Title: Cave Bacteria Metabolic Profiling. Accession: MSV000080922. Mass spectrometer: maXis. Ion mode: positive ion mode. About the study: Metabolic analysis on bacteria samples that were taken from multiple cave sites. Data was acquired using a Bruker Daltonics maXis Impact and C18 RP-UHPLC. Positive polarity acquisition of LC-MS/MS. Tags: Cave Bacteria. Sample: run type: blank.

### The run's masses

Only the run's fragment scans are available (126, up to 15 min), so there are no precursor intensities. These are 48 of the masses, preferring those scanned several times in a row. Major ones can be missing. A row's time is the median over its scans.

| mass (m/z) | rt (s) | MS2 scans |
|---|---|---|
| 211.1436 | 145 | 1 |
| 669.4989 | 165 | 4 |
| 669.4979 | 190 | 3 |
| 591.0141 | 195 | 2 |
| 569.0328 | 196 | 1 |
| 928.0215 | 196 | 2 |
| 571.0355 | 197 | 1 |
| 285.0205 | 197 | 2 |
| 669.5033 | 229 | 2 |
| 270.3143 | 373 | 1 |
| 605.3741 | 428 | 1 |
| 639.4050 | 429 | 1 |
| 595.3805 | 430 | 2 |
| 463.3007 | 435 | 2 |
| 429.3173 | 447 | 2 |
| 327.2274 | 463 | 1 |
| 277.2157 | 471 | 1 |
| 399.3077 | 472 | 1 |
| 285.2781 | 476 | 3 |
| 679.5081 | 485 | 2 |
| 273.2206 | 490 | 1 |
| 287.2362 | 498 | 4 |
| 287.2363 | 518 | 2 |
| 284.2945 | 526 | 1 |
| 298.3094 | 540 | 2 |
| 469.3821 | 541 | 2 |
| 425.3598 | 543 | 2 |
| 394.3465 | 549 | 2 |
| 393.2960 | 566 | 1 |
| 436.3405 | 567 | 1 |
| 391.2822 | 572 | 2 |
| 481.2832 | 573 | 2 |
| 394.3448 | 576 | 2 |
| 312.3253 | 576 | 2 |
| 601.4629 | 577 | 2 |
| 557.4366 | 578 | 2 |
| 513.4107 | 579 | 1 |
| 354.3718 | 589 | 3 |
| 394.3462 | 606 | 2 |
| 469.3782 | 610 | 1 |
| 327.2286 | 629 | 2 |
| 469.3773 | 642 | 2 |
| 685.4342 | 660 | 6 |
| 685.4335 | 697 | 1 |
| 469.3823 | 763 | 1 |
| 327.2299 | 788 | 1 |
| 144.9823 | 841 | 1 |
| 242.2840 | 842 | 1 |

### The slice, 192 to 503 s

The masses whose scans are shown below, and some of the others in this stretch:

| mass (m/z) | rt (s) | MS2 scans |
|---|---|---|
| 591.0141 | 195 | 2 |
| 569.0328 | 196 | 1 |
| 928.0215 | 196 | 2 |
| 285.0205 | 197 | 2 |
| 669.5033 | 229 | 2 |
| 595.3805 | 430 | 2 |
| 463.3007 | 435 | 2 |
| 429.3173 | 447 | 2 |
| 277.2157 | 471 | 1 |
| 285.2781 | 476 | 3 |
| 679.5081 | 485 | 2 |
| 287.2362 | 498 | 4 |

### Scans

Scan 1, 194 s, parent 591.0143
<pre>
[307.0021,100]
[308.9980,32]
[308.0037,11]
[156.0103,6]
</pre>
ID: The ion is C20H18Cl2N8NaO4S2+.

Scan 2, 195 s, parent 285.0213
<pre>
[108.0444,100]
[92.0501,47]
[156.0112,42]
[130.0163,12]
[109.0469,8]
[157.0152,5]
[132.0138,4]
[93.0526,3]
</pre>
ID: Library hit: Sulfachloropyridazine; C10H9ClN4O2S; [M+H]+; Nc1ccc(S(=O)(=O)Nc2ccc(Cl)nn2)cc1.
Peak formulas, by exact mass: 92.0501 = C6H6N+ (piece *c1ccc(N)cc1); 108.0444 = C6H6NO+; 130.0163 = C4H5ClN3+ (piece *Nc1ccc(Cl)nn1); 156.0112 = C6H6NO2S+ (piece *S(=O)(=O)c1ccc(N)cc1)

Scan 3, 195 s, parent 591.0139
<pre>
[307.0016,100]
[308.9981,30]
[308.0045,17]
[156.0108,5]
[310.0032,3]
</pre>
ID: Comes out with scan 2, and the two masses fit one molecule, C10H9ClN4O2S, as [M+H]+ there and [2M+Na]+ here. So this ion is probably C20H18Cl2N8NaO4S2+.

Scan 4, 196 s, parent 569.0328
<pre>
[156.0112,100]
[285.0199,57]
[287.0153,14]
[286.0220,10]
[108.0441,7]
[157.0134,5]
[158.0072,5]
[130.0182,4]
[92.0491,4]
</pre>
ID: Elutes with scan 2, and the two masses fit one molecule, C10H9ClN4O2S, as [M+H]+ there and [2M+H]+ here. The ion is then C20H19Cl2N8O4S2+.
Peak formulas, by exact mass: 108.0441 = C6H6NO+

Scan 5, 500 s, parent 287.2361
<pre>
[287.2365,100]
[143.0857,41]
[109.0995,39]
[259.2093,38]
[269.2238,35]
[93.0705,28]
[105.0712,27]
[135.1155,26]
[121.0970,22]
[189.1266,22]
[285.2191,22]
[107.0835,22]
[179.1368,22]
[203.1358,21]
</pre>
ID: The ion is C20H31O+.
Peak formulas, by exact mass: 93.0705 = C7H9+; 105.0712 = C8H9+; 109.0995 = C8H13+; 135.1155 = C10H15+; 143.0857 = C11H11+; 189.1266 = C13H17O+; 269.2238 = C20H29+; 287.2365 = C20H31O+ precursor

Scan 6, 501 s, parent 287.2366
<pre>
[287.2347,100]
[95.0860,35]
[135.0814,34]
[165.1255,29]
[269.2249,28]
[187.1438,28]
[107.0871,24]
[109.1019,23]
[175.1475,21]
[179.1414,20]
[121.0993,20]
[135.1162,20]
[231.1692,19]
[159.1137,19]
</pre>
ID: The ion is C20H31O+.
Ranked candidates for C20H30O [M+H]+: CC12CCC3C(CCC4CC5CC5CC43C)C1CCC2=O 0.14; C=C1CC23CCC4C(CCCC4(C)C=O)C2CCC1(C)C3 0.05; Kaurenal, C=C1CC23CCC4C(C)(C=O)CCCC4(C)C2CCC1C3 0.04; none of these 0.77
Peak formulas, by exact mass: 95.0860 = C7H11+; 107.0871 = C8H11+; 109.1019 = C8H13+; 135.0814 = C9H11O+; 135.1162 = C10H15+; 175.1475 = C13H19+; 179.1414 = C12H19O+; 269.2249 = C20H29+; 287.2347 = C20H31O+ precursor

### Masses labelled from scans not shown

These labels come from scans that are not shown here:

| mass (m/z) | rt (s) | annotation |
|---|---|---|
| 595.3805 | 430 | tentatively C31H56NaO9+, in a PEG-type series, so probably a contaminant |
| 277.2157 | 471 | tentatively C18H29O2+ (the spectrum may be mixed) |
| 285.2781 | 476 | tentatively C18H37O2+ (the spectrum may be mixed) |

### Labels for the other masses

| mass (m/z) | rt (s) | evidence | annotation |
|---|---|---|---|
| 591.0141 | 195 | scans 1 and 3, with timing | probably [2M+Na]+ of the molecule that gives 285.0205 (putatively Sulfachloropyridazine), often an added standard |
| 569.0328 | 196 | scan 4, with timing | probably [2M+H]+ of the molecule that gives 285.0205 (putatively Sulfachloropyridazine), often an added standard |
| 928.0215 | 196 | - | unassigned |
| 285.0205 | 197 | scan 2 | putatively Sulfachloropyridazine, C10H9ClN4O2S [M+H]+, often an added standard |
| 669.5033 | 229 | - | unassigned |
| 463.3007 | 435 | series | probably an ethoxylated polymer, one of a series 44.026 Da apart in neutral mass |
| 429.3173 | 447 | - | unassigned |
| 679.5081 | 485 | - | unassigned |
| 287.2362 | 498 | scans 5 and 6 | C20H31O+ |

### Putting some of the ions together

- At 197 s, 3 masses probably come from one molecule, putatively Sulfachloropyridazine (C10H9ClN4O2S), often an added standard: 285.0205 [M+H]+, 569.0328 [2M+H]+ and 591.0141 [2M+Na]+.